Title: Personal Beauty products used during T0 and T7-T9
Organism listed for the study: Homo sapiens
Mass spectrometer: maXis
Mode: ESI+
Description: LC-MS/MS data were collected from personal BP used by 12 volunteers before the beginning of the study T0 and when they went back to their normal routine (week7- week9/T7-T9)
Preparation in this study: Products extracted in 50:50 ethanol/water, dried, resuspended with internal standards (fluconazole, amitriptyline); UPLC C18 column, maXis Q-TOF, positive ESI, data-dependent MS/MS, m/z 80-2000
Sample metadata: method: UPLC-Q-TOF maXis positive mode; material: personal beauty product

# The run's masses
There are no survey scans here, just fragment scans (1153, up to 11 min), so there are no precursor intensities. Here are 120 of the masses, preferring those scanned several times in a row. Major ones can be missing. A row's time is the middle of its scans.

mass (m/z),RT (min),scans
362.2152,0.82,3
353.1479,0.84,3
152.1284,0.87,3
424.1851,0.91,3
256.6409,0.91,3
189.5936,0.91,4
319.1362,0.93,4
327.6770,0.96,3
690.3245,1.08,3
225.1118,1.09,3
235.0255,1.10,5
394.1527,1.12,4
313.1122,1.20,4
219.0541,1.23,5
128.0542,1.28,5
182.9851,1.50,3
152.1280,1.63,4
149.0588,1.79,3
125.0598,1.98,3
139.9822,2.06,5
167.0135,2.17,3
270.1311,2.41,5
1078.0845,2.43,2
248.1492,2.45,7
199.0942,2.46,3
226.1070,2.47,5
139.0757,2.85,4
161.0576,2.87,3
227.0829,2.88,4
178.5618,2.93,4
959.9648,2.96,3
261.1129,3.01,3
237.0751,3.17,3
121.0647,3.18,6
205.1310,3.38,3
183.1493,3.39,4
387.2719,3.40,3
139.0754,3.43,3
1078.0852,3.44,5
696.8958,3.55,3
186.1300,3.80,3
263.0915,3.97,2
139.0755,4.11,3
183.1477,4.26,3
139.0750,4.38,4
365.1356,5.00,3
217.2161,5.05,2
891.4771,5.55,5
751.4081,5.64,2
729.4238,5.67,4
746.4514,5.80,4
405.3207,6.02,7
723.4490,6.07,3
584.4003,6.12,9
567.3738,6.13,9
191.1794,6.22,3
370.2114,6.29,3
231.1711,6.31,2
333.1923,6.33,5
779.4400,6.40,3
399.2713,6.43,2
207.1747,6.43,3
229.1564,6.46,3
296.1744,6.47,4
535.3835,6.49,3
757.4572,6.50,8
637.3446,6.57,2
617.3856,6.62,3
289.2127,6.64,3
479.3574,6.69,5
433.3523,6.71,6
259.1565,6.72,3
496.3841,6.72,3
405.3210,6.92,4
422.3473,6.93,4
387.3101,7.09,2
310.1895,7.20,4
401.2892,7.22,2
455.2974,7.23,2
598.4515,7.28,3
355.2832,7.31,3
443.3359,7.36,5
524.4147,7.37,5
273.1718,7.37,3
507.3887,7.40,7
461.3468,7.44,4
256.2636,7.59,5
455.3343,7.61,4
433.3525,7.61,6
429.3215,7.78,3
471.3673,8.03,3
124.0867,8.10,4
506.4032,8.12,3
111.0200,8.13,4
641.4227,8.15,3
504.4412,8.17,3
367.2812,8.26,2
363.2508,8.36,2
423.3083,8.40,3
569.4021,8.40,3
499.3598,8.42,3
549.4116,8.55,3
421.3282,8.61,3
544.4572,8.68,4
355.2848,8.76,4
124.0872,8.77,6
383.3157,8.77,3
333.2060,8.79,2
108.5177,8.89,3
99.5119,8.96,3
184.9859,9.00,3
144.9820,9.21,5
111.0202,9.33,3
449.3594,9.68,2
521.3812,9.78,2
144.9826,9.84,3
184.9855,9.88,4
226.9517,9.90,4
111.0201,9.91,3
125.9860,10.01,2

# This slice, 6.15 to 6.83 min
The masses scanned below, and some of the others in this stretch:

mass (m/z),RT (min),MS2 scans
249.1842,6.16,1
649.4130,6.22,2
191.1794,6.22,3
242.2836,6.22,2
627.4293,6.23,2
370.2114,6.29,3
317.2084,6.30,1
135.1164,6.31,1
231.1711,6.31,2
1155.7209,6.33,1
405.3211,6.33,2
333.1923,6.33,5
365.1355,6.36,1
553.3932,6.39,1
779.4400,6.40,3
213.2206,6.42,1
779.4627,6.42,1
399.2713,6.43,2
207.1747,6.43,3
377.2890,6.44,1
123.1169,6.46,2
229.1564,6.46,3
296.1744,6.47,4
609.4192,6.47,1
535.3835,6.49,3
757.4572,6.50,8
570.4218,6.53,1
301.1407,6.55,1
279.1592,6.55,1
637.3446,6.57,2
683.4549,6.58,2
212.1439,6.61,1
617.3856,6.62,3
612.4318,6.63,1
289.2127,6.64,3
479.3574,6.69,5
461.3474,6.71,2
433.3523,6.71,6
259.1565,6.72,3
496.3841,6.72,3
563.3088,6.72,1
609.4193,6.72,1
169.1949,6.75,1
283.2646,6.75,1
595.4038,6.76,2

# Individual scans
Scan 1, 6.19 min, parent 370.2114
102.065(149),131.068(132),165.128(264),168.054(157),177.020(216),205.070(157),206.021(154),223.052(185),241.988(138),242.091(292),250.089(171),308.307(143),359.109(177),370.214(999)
Small ions: 165.128 C11H17O+, 102.065 C3H8N3O+. No formula scored well. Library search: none.

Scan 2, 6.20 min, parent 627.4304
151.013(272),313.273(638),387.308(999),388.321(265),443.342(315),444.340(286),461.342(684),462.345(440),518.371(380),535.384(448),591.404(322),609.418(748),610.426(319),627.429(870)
Precursor loses H2O to 609.418. No formula scored well. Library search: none.

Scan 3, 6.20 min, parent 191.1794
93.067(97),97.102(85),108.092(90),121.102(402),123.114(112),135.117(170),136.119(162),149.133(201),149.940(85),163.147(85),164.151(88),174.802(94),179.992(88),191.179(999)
Composition C14H23+; not identified further.

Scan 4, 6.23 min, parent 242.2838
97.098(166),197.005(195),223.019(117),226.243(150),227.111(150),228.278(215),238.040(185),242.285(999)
Ion formula probably C16H36N+. Much of the strong signal is not assigned to this ion.

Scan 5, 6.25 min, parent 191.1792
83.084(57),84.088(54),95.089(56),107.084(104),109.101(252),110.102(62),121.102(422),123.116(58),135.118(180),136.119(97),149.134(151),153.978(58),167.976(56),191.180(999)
Composition C14H23+; not identified further.

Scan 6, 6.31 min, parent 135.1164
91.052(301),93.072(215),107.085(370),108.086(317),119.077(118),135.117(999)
Composition C10H15+; not identified further.

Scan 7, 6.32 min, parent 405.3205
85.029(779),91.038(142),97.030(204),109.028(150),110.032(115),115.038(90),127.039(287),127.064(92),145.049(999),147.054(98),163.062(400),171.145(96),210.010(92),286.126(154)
Ion formula probably C22H45O6+. This scan alone may not settle the call.
Ranked candidates for C22H44O6 [M+H]+: 2-hexadecoxy-6-(hydroxymethyl)oxane-3,4,5-triol, CCCCCCCCCCCCCCCCOC1OC(CO)C(O)C(O)C1O (24%) | 3-hexadecoxy-6-(hydroxymethyl)oxane-2,4,5-triol, CCCCCCCCCCCCCCCCOC1C(O)OC(CO)C(O)C1O (3%) | 2-[(1R)-1,2-dihydroxyethyl]-5-hexadecoxyoxolane-3,4-diol, CCCCCCCCCCCCCCCCOC1OC(C(O)CO)C(O)C1O (3%) | other (70%)
Peaks: m/z 85.029 C4H5O2+ | m/z 91.038 C3H7O3+ | m/z 109.028 C6H5O2+ | m/z 115.038 C5H7O3+ | m/z 127.039 C6H7O3+ | m/z 145.049 C6H9O4+

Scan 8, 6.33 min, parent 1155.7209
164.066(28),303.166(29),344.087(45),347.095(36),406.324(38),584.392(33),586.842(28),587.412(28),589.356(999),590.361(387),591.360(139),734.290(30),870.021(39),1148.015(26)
Composition C56H108NaO22+; not identified further. Another ion of the same compound would help confirm this. Much of the strong signal is not assigned to this ion.

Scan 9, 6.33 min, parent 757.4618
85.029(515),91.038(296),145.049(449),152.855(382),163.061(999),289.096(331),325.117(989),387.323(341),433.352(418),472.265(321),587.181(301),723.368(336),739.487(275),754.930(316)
Precursor loses C12H20O10 to 433.352. Small ions: 91.038 C3H7O3+, 85.029 C4H5O2+. No formula scored well. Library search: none.

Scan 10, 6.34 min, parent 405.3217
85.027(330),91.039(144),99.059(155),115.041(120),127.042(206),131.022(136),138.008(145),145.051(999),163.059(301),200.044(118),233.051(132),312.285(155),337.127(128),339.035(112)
Ion C22H45O6+, likely [M+H]+ of C22H44O6; structure open.
Ranked candidates for C22H44O6 [M+H]+: 2-hexadecoxy-6-(hydroxymethyl)oxane-3,4,5-triol, CCCCCCCCCCCCCCCCOC1OC(CO)C(O)C(O)C1O (38%) | 3-hexadecoxy-6-(hydroxymethyl)oxane-2,4,5-triol, CCCCCCCCCCCCCCCCOC1C(O)OC(CO)C(O)C1O (4%) | 2-[(1R)-1,2-dihydroxyethyl]-5-hexadecoxyoxolane-3,4-diol, CCCCCCCCCCCCCCCCOC1OC(C(O)CO)C(O)C1O (4%) | other (54%)
Peaks: m/z 85.027 C4H5O2+ | m/z 91.039 C3H7O3+ | m/z 145.051 C6H9O4+ | m/z 163.059 C6H11O5+

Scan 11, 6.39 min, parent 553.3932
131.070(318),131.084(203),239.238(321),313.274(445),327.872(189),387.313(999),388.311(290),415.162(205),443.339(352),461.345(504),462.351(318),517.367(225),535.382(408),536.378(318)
Precursor loses H2O to 535.382. No formula scored well. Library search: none.

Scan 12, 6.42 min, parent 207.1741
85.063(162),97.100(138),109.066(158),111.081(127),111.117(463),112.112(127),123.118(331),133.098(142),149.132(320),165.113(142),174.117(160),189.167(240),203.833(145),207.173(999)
Ion C14H23O+, likely [M+H]+ of C14H22O; structure open.

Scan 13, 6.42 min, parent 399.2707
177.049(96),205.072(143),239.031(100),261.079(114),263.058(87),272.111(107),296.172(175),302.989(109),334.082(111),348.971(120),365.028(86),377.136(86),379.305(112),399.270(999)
Ion formula probably C20H40NaO6+. Another ion of the same compound would help confirm this.

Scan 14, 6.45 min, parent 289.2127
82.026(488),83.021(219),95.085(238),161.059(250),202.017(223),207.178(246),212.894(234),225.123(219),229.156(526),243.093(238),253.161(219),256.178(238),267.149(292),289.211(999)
Ion formula probably C17H30NaO2+. Another ion of the same compound would help confirm this. Much of the strong signal is not assigned to this ion.

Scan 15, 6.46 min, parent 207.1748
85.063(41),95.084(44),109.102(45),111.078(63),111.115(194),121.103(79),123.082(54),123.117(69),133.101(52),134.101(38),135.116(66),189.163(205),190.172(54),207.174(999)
Ion C14H23O+, likely [M+H]+ of C14H22O; structure open.

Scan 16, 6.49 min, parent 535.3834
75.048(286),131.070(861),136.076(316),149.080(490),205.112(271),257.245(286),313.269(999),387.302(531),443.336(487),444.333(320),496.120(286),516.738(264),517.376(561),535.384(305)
No formula scored well. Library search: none.

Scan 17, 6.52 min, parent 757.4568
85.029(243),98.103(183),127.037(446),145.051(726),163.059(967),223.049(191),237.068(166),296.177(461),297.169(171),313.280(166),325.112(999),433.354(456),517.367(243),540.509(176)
Precursor loses C12H20O10 to 433.354. Small ions: 85.029 C4H5O2+. No formula scored well. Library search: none.

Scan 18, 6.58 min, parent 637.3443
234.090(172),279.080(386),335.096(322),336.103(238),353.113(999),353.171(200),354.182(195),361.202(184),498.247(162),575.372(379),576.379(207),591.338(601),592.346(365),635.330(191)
Precursor loses CH2O2 to 591.338. Ranked ion formulas (unconfirmed): C31H49N4O10+ 0.24. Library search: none.

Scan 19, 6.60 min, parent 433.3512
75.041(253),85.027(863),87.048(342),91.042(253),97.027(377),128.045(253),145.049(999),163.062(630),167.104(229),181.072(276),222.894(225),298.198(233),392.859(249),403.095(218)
Ion formula probably C24H49O6+. Much of the strong signal is not assigned to this ion.

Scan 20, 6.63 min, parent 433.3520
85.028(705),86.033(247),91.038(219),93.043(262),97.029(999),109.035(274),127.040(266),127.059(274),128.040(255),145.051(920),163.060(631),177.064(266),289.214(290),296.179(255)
Ion formula probably C24H49O6+. Much of the strong signal is not assigned to this ion.

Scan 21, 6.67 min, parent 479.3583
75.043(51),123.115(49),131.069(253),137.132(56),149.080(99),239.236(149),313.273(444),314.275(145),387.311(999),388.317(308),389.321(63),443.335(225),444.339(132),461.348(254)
Ion C25H51O8+, likely [M+H]+ of C25H50O8; structure open. Likely class: Glycerolipids.
Ranked candidates for C25H50O8 [M+H]+: 1,3-bis(2,3-dihydroxypropoxy)propan-2-yl hexadecanoate, CCCCCCCCCCCCCCCC(=O)OC(COCC(O)CO)COCC(O)CO (6%) | CCCCCCCCCCCCCCCC(=O)OCC(O)COCC(O)COCC(O)CO (in silico) (5%) | other (89%)
Peaks: m/z 75.043 C3H7O2+ | m/z 131.069 C6H11O3+ | m/z 137.132 C10H17+ | m/z 149.080 C6H13O4+ | m/z 239.236 C16H31O+ | m/z 313.273 C19H37O3+ | m/z 387.311 C22H43O5+ loss of C3H8O3 | m/z 443.335 C25H47O6+ loss of 2 H2O | m/z 461.348 C25H49O7+ loss of H2O

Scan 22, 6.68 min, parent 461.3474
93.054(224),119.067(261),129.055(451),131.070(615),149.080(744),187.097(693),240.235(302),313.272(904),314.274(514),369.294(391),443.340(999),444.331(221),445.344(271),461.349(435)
Comes out with scan 21, and the two masses fit one molecule, C25H50O8, as [M+H]+ there and [M+H-H2O]+ here. That would make the ion C25H49O7+.

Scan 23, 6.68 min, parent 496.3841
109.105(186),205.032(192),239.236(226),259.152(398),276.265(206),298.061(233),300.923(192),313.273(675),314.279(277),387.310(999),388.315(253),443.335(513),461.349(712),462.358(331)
Appears at about the same time as scan 21, and together they fit one molecule, C25H50O8, as [M+H]+ there and [M+NH4]+ here. That would make the ion C25H54NO8+.

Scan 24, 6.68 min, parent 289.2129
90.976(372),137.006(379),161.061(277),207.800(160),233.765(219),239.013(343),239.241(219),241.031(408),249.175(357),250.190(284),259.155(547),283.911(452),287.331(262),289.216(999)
Ion formula probably C17H30NaO2+. Another ion of the same compound would help confirm this. Much of the strong signal is not assigned to this ion.

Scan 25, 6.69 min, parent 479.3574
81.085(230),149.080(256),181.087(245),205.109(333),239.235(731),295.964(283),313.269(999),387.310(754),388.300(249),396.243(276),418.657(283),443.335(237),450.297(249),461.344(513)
Composition C25H51O8+; not identified further. This scan alone may not settle the call. Much of the strong signal is not assigned to this ion.

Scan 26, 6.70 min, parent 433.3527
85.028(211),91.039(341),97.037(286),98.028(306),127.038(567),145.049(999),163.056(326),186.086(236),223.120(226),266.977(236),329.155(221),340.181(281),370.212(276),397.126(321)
Ion formula probably C24H49O6+. This scan alone may not settle the call. Much of the strong signal is not assigned to this ion.

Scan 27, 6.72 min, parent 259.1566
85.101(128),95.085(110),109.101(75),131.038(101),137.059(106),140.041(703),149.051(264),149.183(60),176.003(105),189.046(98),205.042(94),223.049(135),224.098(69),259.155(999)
Small ions: 109.101 C8H13+, 85.101 C6H13+. No formula scored well. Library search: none.

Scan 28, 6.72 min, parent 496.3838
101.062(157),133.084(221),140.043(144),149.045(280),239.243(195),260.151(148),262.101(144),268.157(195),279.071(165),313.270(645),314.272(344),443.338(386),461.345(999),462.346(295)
Appears at about the same time as scan 21, and the two masses fit one molecule, C25H50O8, as [M+H]+ there and [M+NH4]+ here. That would make the ion C25H54NO8+.

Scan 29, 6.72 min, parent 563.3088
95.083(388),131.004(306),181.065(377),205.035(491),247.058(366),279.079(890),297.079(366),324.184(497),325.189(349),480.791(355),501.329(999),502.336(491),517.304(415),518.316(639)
Precursor loses CH2O2 to 517.304. No formula scored well. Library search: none.

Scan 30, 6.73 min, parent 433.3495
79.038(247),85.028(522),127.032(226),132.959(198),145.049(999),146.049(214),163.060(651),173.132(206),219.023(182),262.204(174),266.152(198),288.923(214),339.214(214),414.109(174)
Ion formula probably C24H49O6+. This scan alone may not settle the call.
Ranked candidates for C24H48O6 [M+H]+: Octadecyl D-glucoside, CCCCCCCCCCCCCCCCCCOC1OC(CO)C(O)C(O)C1O (11%) | other (89%)
Peaks: m/z 79.038 C2H7O3+ | m/z 85.028 C4H5O2+ | m/z 145.049 C6H9O4+ | m/z 163.060 C6H11O5+ | m/z 173.132 C13H17+

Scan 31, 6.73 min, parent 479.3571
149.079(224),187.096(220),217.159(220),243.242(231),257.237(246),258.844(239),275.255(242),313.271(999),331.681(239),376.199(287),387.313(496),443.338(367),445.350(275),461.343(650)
Composition C25H51O8+; not identified further. This scan alone may not settle the call. Much of the strong signal is not assigned to this ion.

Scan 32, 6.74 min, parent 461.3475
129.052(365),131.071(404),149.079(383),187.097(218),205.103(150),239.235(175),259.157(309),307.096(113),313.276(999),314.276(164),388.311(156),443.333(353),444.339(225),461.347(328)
Appears at about the same time as scan 21, and the two masses fit one molecule, C25H50O8, as [M+H]+ there and [M+H-H2O]+ here. So this ion is probably C25H49O7+.
Ranked candidates for C25H48O7 [M+H]+: bhas#34, CC(CCCCCCCCCCCCCCC(O)CC(=O)O)OC1OC(C)C(O)CC1O (19%) | bhos#34, CC1OC(OCCCCCCCCCCCCCCCCC(O)CC(=O)O)C(O)CC1O (15%) | CC(CCCCCCCCCCCCCCCC(O)C(=O)O)OC1OC(C)C(O)CC1O (3%) | other (63%)
Peaks: m/z 131.071 C6H11O3+ | m/z 149.079 C6H13O4+ | m/z 187.097 C9H15O4+ | m/z 239.235 C16H31O+ | m/z 313.276 C19H37O3+ | m/z 443.333 C25H47O6+ loss of H2O | m/z 461.347 precursor

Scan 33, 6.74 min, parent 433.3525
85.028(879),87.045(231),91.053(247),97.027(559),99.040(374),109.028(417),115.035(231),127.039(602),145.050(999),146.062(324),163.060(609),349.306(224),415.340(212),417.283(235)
Ion formula probably C24H49O6+. Much of the strong signal is not assigned to this ion.

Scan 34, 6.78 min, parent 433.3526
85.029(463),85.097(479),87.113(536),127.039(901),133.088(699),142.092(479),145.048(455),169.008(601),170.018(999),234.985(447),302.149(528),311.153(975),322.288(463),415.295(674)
Ion formula probably C24H49O6+. This scan alone may not settle the call. Much of the strong signal is not assigned to this ion.

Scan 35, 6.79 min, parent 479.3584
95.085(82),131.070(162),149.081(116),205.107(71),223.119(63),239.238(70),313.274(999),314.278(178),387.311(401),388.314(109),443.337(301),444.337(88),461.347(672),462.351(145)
Ion C25H51O8+, likely [M+H]+ of C25H50O8; structure open.
Ranked candidates for C25H50O8 [M+H]+: 1,3-bis(2,3-dihydroxypropoxy)propan-2-yl hexadecanoate, CCCCCCCCCCCCCCCC(=O)OC(COCC(O)CO)COCC(O)CO (6%) | CCCCCCCCCCCCCCCC(=O)OCC(O)COCC(O)COCC(O)CO (in silico) (5%) | other (89%)
Peaks: m/z 95.085 C7H11+ | m/z 131.070 C6H11O3+ | m/z 149.081 C6H13O4+ | m/z 205.107 C9H17O5+ | m/z 223.119 C9H19O6+ | m/z 239.238 C16H31O+ | m/z 313.274 C19H37O3+ | m/z 387.311 C22H43O5+ loss of C3H8O3 | m/z 443.337 C25H47O6+ loss of 2 H2O | m/z 461.347 C25H49O7+ loss of H2O

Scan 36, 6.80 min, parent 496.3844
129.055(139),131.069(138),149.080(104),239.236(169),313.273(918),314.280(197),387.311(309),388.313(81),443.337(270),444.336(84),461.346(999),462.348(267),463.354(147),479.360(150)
Elutes with scan 21, and the two masses fit one molecule, C25H50O8, as [M+H]+ there and [M+NH4]+ here. The ion is then C25H54NO8+.
Peaks: m/z 129.055 C6H9O3+ | m/z 131.069 C6H11O3+ | m/z 149.080 C6H13O4+ | m/z 239.236 C16H31O+ | m/z 387.311 C22H43O5+ | m/z 443.337 C25H47O6+ loss of 2 H2O + NH3 | m/z 461.346 C25H49O7+ loss of H2O + NH3 | m/z 479.360 C25H51O8+ loss of NH3

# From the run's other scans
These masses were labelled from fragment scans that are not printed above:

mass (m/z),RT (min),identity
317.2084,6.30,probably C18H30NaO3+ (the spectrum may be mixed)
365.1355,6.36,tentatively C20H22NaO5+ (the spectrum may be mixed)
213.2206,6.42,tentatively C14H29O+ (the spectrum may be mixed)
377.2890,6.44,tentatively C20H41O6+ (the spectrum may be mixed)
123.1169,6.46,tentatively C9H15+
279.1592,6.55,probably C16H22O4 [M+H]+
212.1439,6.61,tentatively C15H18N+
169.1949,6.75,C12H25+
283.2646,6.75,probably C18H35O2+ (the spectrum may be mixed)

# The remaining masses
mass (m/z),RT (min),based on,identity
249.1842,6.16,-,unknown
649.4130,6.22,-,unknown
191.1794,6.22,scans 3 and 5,probably C14H23+
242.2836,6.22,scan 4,tentatively C16H36N+ (the spectrum may be mixed)
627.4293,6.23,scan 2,unknown
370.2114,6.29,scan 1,unknown
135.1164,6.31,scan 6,probably C10H15+
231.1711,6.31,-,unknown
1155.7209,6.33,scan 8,probably C56H108NaO22+ (the spectrum may be mixed)
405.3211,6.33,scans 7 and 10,probably C22H44O6 [M+H]+
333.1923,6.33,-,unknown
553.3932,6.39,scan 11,unknown
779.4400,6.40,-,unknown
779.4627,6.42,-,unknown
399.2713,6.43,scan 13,tentatively C20H40NaO6+
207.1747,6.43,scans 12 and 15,probably C14H22O [M+H]+
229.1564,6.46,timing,probably [M+Na]+ of the molecule that gives 207.1747 (C14H22O)
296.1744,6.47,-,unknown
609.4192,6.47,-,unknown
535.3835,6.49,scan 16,unknown
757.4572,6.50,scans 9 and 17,unknown
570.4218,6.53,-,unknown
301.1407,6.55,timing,probably [M+Na]+ of the molecule that gives 279.1592 (C16H22O4)
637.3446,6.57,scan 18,unknown
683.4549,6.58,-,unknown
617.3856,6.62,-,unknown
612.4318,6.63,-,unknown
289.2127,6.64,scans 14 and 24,tentatively C17H30NaO2+ (the spectrum may be mixed)
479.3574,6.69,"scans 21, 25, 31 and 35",probably C25H50O8 [M+H]+
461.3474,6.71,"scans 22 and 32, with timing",probably [M+H-H2O]+ of the molecule that gives 479.3574 (C25H50O8)
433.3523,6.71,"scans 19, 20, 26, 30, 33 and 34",tentatively C24H49O6+ (the spectrum may be mixed)
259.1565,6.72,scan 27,unknown
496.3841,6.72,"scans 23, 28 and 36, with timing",probably [M+NH4]+ of the molecule that gives 479.3574 (C25H50O8)
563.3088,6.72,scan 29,unknown
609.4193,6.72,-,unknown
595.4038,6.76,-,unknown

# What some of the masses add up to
- At 6.43 min, 2 masses probably come from one molecule, C14H22O: 207.1747 [M+H]+ and 229.1564 [M+Na]+.
- At 6.55 min, 2 masses probably come from one molecule, C16H22O4: 279.1592 [M+H]+ and 301.1407 [M+Na]+.
- At 6.69 min, 3 masses probably come from one molecule, C25H50O8: 479.3574 [M+H]+, 496.3841 [M+NH4]+ and 461.3474 [M+H-H2O]+.